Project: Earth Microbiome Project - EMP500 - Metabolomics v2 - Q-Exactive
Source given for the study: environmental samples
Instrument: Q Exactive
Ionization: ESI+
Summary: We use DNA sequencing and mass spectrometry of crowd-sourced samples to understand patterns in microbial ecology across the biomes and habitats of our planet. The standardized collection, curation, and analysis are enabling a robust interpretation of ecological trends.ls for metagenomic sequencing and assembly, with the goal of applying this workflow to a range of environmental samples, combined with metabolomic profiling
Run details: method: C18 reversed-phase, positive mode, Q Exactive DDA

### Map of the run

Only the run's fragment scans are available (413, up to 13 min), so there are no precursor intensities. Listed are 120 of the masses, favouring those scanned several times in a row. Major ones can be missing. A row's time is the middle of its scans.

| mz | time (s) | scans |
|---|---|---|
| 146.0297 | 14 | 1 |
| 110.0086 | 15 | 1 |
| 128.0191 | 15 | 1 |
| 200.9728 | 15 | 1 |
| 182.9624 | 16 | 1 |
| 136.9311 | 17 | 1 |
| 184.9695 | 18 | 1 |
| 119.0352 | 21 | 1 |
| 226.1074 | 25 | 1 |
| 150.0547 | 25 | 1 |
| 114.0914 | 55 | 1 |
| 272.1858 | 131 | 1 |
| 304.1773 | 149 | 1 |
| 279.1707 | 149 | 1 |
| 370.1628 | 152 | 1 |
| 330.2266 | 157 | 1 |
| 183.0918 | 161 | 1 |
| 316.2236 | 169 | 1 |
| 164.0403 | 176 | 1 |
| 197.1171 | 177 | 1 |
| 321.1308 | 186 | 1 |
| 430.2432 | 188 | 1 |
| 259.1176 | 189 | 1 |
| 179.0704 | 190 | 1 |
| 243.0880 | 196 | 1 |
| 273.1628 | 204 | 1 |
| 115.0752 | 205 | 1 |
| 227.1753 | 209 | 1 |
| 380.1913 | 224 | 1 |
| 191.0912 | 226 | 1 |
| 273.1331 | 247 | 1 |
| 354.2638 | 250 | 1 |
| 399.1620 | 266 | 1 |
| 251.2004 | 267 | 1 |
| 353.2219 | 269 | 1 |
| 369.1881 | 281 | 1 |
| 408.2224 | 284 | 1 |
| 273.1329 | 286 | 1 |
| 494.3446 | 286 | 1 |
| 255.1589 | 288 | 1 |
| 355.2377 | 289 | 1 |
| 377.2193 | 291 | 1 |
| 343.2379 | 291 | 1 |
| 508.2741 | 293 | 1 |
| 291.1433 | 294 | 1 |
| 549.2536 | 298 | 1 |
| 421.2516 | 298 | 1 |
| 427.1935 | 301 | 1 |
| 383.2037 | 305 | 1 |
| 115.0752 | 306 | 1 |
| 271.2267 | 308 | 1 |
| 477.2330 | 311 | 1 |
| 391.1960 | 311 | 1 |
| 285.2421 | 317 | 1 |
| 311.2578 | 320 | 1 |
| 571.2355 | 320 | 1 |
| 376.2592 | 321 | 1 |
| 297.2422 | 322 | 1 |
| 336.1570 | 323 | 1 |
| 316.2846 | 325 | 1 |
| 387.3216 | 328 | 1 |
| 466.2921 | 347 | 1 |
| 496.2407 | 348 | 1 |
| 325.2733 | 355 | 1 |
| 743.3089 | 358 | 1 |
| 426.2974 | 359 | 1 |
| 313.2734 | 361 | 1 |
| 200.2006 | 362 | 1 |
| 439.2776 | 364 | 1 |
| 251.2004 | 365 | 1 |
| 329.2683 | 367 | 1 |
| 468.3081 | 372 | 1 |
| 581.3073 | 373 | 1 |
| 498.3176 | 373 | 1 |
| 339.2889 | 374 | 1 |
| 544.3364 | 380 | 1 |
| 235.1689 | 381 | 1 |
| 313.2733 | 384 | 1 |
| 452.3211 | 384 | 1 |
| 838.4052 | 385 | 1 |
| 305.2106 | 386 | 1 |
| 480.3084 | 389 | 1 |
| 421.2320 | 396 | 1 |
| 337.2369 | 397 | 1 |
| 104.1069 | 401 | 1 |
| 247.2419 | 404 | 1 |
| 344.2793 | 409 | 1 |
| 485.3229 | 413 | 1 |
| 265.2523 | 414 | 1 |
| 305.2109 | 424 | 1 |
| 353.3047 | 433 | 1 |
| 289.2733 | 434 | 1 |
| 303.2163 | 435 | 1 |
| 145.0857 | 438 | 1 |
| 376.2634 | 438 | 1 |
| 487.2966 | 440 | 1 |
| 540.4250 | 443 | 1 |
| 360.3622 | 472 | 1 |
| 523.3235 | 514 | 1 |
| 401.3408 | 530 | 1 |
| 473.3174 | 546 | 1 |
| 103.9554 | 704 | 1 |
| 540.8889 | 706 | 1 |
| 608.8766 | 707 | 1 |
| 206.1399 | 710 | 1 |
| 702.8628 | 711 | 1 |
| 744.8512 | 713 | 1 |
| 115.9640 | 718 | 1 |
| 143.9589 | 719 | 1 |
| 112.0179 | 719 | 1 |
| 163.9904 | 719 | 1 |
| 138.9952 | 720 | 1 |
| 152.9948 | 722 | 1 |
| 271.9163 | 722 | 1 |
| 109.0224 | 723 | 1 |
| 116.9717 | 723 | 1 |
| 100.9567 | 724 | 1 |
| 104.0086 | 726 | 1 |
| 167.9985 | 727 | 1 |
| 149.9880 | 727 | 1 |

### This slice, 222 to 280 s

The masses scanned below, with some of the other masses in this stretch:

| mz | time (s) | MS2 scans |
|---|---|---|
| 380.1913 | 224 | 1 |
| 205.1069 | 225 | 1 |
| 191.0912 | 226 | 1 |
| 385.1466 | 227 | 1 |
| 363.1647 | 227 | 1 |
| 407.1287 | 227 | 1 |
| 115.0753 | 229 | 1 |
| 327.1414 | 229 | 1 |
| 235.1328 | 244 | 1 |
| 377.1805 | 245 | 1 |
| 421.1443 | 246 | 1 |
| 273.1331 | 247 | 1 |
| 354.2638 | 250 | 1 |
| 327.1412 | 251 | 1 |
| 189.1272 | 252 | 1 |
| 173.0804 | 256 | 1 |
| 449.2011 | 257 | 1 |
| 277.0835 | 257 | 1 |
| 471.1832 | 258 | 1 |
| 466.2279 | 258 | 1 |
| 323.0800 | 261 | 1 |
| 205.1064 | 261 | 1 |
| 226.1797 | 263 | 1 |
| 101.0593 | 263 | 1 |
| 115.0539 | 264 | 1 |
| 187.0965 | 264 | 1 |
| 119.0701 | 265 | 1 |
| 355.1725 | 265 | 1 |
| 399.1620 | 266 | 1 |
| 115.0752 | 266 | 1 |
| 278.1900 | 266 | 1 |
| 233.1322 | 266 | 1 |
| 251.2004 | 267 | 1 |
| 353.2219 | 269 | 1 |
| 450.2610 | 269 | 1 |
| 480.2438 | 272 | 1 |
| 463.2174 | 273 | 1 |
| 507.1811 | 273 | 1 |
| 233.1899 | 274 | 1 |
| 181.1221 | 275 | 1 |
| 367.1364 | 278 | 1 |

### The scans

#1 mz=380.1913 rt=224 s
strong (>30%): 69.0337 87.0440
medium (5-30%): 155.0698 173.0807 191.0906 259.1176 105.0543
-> [M+NH4]+ of C16H26O9, probably CC(O)CC(=O)OC(C)CC(=O)OC(C)CC(=O)OC(C)CC(=O)O. Estimated probability 0.78. Class: Carboxylic acids and derivatives.
Ranked candidates for C16H26O9 [M+NH4]+:
  78% CC(O)CC(=O)OC(C)CC(=O)OC(C)CC(=O)OC(C)CC(=O)O
  22% other
Peaks:
  259.1176 C12H19O6+
  191.0906 C8H15O5+
  173.0807 C8H13O4+
  155.0698 C8H11O3+
  105.0543 C4H9O3+
  87.0440 C4H7O2+
  69.0337 C4H5O+

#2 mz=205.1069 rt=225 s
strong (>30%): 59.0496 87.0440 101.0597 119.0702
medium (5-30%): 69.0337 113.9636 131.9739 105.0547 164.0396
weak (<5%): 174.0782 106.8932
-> Likely formula C9H16O5 ([M+H]+, ion C9H17O5+). Estimated probability 0.98.
Ranked candidates for C9H16O5 [M+H]+:
  11% [(2R)-4-methoxy-4-oxobutan-2-yl] (3R)-3-hydroxybutanoate, COC(=O)CC(C)OC(=O)CC(C)O (in silico)
  89% other
Peaks:
  119.0702 C5H11O3+
  105.0547 C4H9O3+
  101.0597 C5H9O2+
  87.0440 C4H7O2+
  69.0337 C4H5O+
  59.0496 C3H7O+

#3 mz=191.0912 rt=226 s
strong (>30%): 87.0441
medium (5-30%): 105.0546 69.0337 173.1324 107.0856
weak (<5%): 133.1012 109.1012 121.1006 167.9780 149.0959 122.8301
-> Likely formula C8H14O5 ([M+H]+, ion C8H15O5+). Estimated probability 0.94.
Ranked candidates for C8H14O5 [M+H]+:
  21% CC(O)CC(=O)OC(C)CC(=O)O
  79% other
Peaks:
  105.0546 C4H9O3+
  87.0441 C4H7O2+
  69.0337 C4H5O+

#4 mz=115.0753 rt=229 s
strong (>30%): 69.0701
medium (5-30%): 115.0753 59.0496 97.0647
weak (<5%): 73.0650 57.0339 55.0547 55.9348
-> Likely formula C6H10O2 ([M+H]+, ion C6H11O2+). Estimated probability 0.96. Class: Lactones.
Peaks:
  115.0753 precursor
  97.0647 C6H9O+
  69.0701 C5H9+
  59.0496 C3H7O+

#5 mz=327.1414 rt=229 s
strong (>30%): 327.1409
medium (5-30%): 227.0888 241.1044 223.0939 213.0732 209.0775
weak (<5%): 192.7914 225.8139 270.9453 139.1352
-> Likely formula C14H24O7 ([M+Na]+, ion C14H24NaO7+). Estimated probability 0.95.
Peaks:
  327.1409 precursor
  241.1044 C10H18NaO5+
  227.0888 C9H16NaO5+
  223.0939 C10H16NaO4+
  213.0732 C8H14NaO5+
  209.0775 C9H14NaO4+

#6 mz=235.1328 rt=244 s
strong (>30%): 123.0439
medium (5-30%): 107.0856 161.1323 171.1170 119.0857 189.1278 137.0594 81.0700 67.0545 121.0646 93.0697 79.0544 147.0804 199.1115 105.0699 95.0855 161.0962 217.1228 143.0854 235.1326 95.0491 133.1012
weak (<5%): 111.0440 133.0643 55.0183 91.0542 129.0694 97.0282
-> Ion formula C14H19O3+; adduct and structure open. Estimated probability 1.00.
Peaks:
  235.1326 precursor
  217.1228 C14H17O2+
  199.1115 C14H15O+
  189.1278 C13H17O+
  171.1170 C13H15+
  161.1323 C12H17+
  161.0962 C11H13O+
  147.0804 C10H11O+
  143.0854 C11H11+
  137.0594 C8H9O2+
  133.1012 C10H13+
  133.0643 C9H9O+
  129.0694 C10H9+
  123.0439 C7H7O2+
  121.0646 C8H9O+
  119.0857 C9H11+
  111.0440 C6H7O2+
  107.0856 C8H11+
  105.0699 C8H9+
  97.0282 C5H5O2+
  95.0855 C7H11+
  95.0491 C6H7O+
  93.0697 C7H9+
  91.0542 C7H7+
  81.0700 C6H9+
  79.0544 C6H7+
  67.0545 C5H7+
  55.0183 C3H3O+

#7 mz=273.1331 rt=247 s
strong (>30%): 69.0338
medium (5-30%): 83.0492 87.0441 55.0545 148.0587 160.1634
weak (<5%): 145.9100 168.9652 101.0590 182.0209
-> Likely formula C13H20O6 ([M+H]+, ion C13H21O6+). Estimated probability 0.75.
Ranked candidates for C13H20O6 [M+H]+:
  15% CC1CCC(=O)OC(C)CC(=O)OC(C)CC(=O)O1 (in silico)
  11% CC1CC(=O)OC(CCCC2OC(=O)CC(C)O2)O1
  5% CCC1CC(=O)OC(C)CC(=O)OC(C)CC(=O)O1
  4% C=C(C)C(=O)OCC(CO)(CO)COC(=O)C(=C)C
  65% other
Peaks:
  101.0590 C5H9O2+
  87.0441 C4H7O2+
  83.0492 C5H7O+
  69.0338 C4H5O+
  55.0545 C4H7+

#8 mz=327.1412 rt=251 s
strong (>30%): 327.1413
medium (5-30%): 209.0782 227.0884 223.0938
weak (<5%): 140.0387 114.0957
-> Likely formula C14H24O7 ([M+Na]+, ion C14H24NaO7+). Estimated probability 0.97.
Peaks:
  327.1413 precursor
  227.0884 C9H16NaO5+
  223.0938 C10H16NaO4+
  209.0782 C9H14NaO4+

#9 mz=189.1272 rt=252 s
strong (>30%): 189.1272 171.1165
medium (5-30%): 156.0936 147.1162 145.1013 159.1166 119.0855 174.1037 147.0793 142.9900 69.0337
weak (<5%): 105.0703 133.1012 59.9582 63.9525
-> Ion formula C13H17O+; adduct and structure open. Estimated probability 1.00.
Peaks:
  189.1272 precursor
  174.1037 C12H14O+•
  171.1165 C13H15+
  159.1166 C12H15+
  156.0936 C12H12+•
  147.1162 C11H15+
  145.1013 C11H13+
  133.1012 C10H13+
  119.0855 C9H11+
  105.0703 C8H9+
  69.0337 C4H5O+

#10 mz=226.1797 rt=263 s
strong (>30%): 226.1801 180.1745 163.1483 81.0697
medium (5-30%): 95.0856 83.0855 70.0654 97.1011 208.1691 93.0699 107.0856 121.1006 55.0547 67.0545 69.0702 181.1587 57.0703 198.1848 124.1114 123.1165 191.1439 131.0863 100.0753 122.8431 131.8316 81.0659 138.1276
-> Ion formula C13H24NO2+; adduct and structure open. Estimated probability 1.00.
Peaks:
  226.1801 precursor
  208.1691 C13H22NO+
  198.1848 C12H24NO+
  191.1439 C13H19O+
  181.1587 C12H21O+
  180.1745 C12H22N+
  163.1483 C12H19+
  138.1276 C9H16N+
  131.0863 C10H11+
  124.1114 C8H14N+
  123.1165 C9H15+
  121.1006 C9H13+
  107.0856 C8H11+
  100.0753 C5H10NO+
  97.1011 C7H13+
  95.0856 C7H11+
  93.0699 C7H9+
  83.0855 C6H11+
  81.0697 C6H9+
  70.0654 C4H8N+
  69.0702 C5H9+
  67.0545 C5H7+
  57.0703 C4H9+
  55.0547 C4H7+

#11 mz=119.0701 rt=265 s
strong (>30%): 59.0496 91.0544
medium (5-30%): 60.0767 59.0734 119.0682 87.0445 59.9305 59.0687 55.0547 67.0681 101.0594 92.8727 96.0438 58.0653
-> Ion formula C5H11O3+; adduct and structure open. This ion alone may not settle the call.

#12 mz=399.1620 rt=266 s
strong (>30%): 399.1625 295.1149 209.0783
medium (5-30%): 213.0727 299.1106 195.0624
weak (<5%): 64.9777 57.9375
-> Likely formula C17H28O9 ([M+Na]+, ion C17H28NaO9+). Estimated probability 0.99. Class: Carboxylic acids and derivatives.
Ranked candidates for C17H28O9 [M+Na]+:
  20% COC(=O)CC(C)OC(=O)CC(C)OC(=O)CC(C)OC(=O)CC(C)O (in silico)
  80% other
Peaks:
  399.1625 precursor
  299.1106 C12H20NaO7+
  295.1149 C13H20NaO6+
  213.0727 C8H14NaO5+
  209.0783 C9H14NaO4+
  195.0624 C8H12NaO4+

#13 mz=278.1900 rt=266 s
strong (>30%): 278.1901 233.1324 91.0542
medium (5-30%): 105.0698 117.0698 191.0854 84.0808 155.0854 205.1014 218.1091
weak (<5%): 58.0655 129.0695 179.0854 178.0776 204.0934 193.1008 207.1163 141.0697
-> Amitriptyline, C20H23N, [M+H]+, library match (level 2). SMILES CN(C)CCC=C1c2ccccc2CCc2ccccc21. Compound class: Dibenzocycloheptenes.
Peaks:
  278.1901 precursor
  233.1324 C18H17+
  218.1091 C17H14+•
  207.1163 C16H15+ (piece *C=C1c2ccccc2CCc2ccccc21)
  205.1014 C16H13+ (piece *C=C1c2ccccc2CCc2ccccc21)
  193.1008 C15H13+
  191.0854 C15H11+
  179.0854 C14H11+
  155.0854 C12H11+
  141.0697 C11H9+
  129.0695 C10H9+
  117.0698 C9H9+
  105.0698 C8H9+
  91.0542 C7H7+ benzyl/tropylium
  84.0808 C5H10N+
  58.0655 C3H8N+ dimethyliminium

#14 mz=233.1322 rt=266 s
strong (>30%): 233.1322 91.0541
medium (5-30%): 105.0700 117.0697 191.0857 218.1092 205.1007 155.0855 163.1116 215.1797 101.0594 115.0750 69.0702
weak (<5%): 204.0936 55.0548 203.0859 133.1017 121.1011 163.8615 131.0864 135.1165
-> Ion formula C18H17+; adduct and structure open. Estimated probability 1.00.
Peaks:
  233.1322 precursor
  218.1092 C17H14+•
  205.1007 C16H13+
  203.0859 C16H11+
  191.0857 C15H11+
  155.0855 C12H11+
  133.1017 C10H13+
  131.0864 C10H11+
  117.0697 C9H9+
  105.0700 C8H9+
  91.0541 C7H7+
  69.0702 C5H9+
  55.0548 C4H7+

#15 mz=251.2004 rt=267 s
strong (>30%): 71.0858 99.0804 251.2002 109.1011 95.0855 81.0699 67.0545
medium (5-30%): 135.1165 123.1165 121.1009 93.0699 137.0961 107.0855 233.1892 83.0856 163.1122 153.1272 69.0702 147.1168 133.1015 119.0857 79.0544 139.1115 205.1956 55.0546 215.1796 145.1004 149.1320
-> Ion formula C16H27O2+; adduct and structure open. Estimated probability 1.00.
Peaks:
  251.2002 precursor
  233.1892 C16H25O+
  215.1796 C16H23+
  205.1956 C15H25+
  163.1122 C11H15O+
  153.1272 C10H17O+
  149.1320 C11H17+
  147.1168 C11H15+
  139.1115 C9H15O+
  137.0961 C9H13O+
  135.1165 C10H15+
  133.1015 C10H13+
  123.1165 C9H15+
  121.1009 C9H13+
  119.0857 C9H11+
  109.1011 C8H13+
  107.0855 C8H11+
  99.0804 C6H11O+
  95.0855 C7H11+
  93.0699 C7H9+
  83.0856 C6H11+
  81.0699 C6H9+
  79.0544 C6H7+
  71.0858 C5H11+
  69.0702 C5H9+
  67.0545 C5H7+
  55.0546 C4H7+

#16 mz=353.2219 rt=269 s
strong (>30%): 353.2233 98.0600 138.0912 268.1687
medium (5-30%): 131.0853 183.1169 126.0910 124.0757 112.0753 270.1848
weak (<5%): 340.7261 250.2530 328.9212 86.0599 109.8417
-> Ion formula C22H29N2O2+; adduct and structure open. Estimated probability 0.99.
Peaks:
  353.2233 precursor
  270.1848 C18H24NO+
  268.1687 C18H22NO+
  183.1169 C14H15+
  138.0912 C8H12NO+
  131.0853 C10H11+
  126.0910 C7H12NO+
  124.0757 C7H10NO+
  112.0753 C6H10NO+
  98.0600 C5H8NO+
  86.0599 C4H8NO+

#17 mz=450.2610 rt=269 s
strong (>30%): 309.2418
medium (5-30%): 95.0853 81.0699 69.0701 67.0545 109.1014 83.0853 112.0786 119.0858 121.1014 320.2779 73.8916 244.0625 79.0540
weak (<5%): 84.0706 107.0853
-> LPE 16:2, C21H40NO7P, [M+H]+; lysophosphatidylethanolamine by its class-specific fragments.
Peaks:
  309.2418 C19H33O3+
  121.1014 C9H13+
  119.0858 C9H11+
  109.1014 C8H13+
  107.0853 C8H11+
  95.0853 C7H11+
  83.0853 C6H11+
  81.0699 C6H9+
  79.0540 C6H7+
  69.0701 C5H9+
  67.0545 C5H7+

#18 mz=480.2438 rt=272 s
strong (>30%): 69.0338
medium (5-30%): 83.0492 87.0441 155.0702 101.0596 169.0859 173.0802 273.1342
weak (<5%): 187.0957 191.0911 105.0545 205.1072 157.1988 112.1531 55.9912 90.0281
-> Likely formula C21H34O11 ([M+NH4]+, ion C21H38NO11+). Estimated probability 1.00. Class: Carboxylic acids and derivatives.
Peaks:
  187.0957 C9H15O4+
  173.0802 C8H13O4+
  169.0859 C9H13O3+
  155.0702 C8H11O3+
  101.0596 C5H9O2+
  87.0441 C4H7O2+
  83.0492 C5H7O+
  69.0338 C4H5O+

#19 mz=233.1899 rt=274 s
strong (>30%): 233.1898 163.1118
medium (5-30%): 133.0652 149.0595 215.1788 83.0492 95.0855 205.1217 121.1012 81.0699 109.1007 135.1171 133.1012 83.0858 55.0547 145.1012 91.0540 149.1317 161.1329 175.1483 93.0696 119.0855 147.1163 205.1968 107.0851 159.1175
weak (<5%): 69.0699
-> Ion formula C16H25O+; adduct and structure open. Estimated probability 1.00.
Peaks:
  233.1898 precursor
  215.1788 C16H23+
  175.1483 C13H19+
  163.1118 C11H15O+
  161.1329 C12H17+
  159.1175 C12H15+
  149.1317 C11H17+
  147.1163 C11H15+
  145.1012 C11H13+
  135.1171 C10H15+
  133.1012 C10H13+
  133.0652 C9H9O+
  121.1012 C9H13+
  119.0855 C9H11+
  109.1007 C8H13+
  107.0851 C8H11+
  95.0855 C7H11+
  93.0696 C7H9+
  91.0540 C7H7+
  83.0858 C6H11+
  83.0492 C5H7O+
  81.0699 C6H9+
  69.0699 C5H9+
  55.0547 C4H7+

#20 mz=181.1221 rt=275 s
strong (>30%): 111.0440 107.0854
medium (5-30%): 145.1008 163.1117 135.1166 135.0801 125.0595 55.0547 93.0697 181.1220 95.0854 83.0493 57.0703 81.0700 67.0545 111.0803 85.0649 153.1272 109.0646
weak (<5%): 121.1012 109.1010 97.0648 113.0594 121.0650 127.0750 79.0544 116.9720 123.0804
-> Likely formula C11H16O2 ([M+H]+, ion C11H17O2+). Estimated probability 0.85.
Peaks:
  181.1220 precursor
  163.1117 C11H15O+
  153.1272 C10H17O+
  145.1008 C11H13+
  135.1166 C10H15+
  135.0801 C9H11O+
  125.0595 C7H9O2+
  121.1012 C9H13+
  111.0803 C7H11O+
  111.0440 C6H7O2+
  109.1010 C8H13+
  109.0646 C7H9O+
  107.0854 C8H11+
  97.0648 C6H9O+
  95.0854 C7H11+
  93.0697 C7H9+
  85.0649 C5H9O+
  83.0493 C5H7O+
  81.0700 C6H9+
  67.0545 C5H7+
  57.0703 C4H9+
  55.0547 C4H7+

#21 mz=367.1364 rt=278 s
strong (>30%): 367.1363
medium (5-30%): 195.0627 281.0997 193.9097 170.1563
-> Ion formula C16H24NaO8+; adduct and structure open. Estimated probability 0.94.
Peaks:
  367.1363 precursor
  281.0997 C12H18NaO6+
  195.0627 C8H12NaO4+

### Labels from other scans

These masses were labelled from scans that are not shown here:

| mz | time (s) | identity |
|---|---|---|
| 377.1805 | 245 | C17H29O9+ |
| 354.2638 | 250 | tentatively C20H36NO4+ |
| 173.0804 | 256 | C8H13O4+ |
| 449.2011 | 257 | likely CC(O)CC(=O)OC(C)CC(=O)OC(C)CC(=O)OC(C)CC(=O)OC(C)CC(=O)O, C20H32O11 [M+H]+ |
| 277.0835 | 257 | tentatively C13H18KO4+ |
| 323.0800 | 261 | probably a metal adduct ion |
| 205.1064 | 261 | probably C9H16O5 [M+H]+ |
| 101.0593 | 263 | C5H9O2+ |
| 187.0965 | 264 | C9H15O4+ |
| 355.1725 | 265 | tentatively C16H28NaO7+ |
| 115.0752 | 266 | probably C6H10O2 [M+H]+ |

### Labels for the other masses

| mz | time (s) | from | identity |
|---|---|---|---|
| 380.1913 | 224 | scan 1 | likely CC(O)CC(=O)OC(C)CC(=O)OC(C)CC(=O)OC(C)CC(=O)O, C16H26O9 [M+NH4]+ |
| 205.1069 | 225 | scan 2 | probably C9H16O5 [M+H]+ |
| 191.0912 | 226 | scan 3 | probably C8H14O5 [M+H]+ |
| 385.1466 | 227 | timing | probably [M+Na]+ of the molecule that gives 380.1913 (C16H26O9) |
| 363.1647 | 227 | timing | probably [M+H]+ of the molecule that gives 380.1913 (C16H26O9) |
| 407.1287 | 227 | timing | probably [M+2Na-H]+ of the molecule that gives 380.1913 (C16H26O9) |
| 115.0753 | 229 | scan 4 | probably C6H10O2 [M+H]+ |
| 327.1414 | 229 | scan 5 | probably C14H24O7 [M+Na]+ |
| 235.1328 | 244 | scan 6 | C14H19O3+ |
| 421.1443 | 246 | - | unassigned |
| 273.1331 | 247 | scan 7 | probably C13H20O6 [M+H]+ |
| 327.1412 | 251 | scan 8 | probably C14H24O7 [M+Na]+ |
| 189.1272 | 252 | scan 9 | C13H17O+ |
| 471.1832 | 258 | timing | probably [M+Na]+ of the molecule that gives 449.2011 (C20H32O11) |
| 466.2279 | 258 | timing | probably [M+NH4]+ of the molecule that gives 449.2011 (C20H32O11) |
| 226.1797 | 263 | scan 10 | C13H24NO2+ |
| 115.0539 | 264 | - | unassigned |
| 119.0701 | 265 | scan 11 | probably C5H11O3+ |
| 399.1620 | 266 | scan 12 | probably C17H28O9 [M+Na]+ |
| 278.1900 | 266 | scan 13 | putatively Amitriptyline, C20H23N [M+H]+ |
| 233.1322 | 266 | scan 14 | C18H17+ |
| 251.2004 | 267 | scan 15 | C16H27O2+ |
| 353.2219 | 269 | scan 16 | C22H29N2O2+ |
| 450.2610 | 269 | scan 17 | LPE 16:2, C21H40NO7P [M+H]+ |
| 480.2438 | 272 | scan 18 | probably C21H34O11 [M+NH4]+ |
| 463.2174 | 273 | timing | probably [M+H]+ of the molecule that gives 480.2438 (C21H34O11) |
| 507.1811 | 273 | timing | probably [M+2Na-H]+ of the molecule that gives 480.2438 (C21H34O11) |
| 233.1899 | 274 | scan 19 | C16H25O+ |
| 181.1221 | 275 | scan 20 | probably C11H16O2 [M+H]+ |
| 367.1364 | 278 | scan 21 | C16H24NaO8+ |

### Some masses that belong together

- At 224 s, 4 masses probably come from one molecule, likely CC(O)CC(=O)OC(C)CC(=O)OC(C)CC(=O)OC(C)CC(=O)O (C16H26O9): 380.1913 [M+NH4]+, 363.1647 [M+H]+, 385.1466 [M+Na]+ and 407.1287 [M+2Na-H]+.
- At 257 s, 3 masses probably come from one molecule, likely CC(O)CC(=O)OC(C)CC(=O)OC(C)CC(=O)OC(C)CC(=O)OC(C)CC(=O)O (C20H32O11): 449.2011 [M+H]+, 471.1832 [M+Na]+ and 466.2279 [M+NH4]+.
- At 272 s, 3 masses probably come from one molecule, C21H34O11: 480.2438 [M+NH4]+, 463.2174 [M+H]+ and 507.1811 [M+2Na-H]+.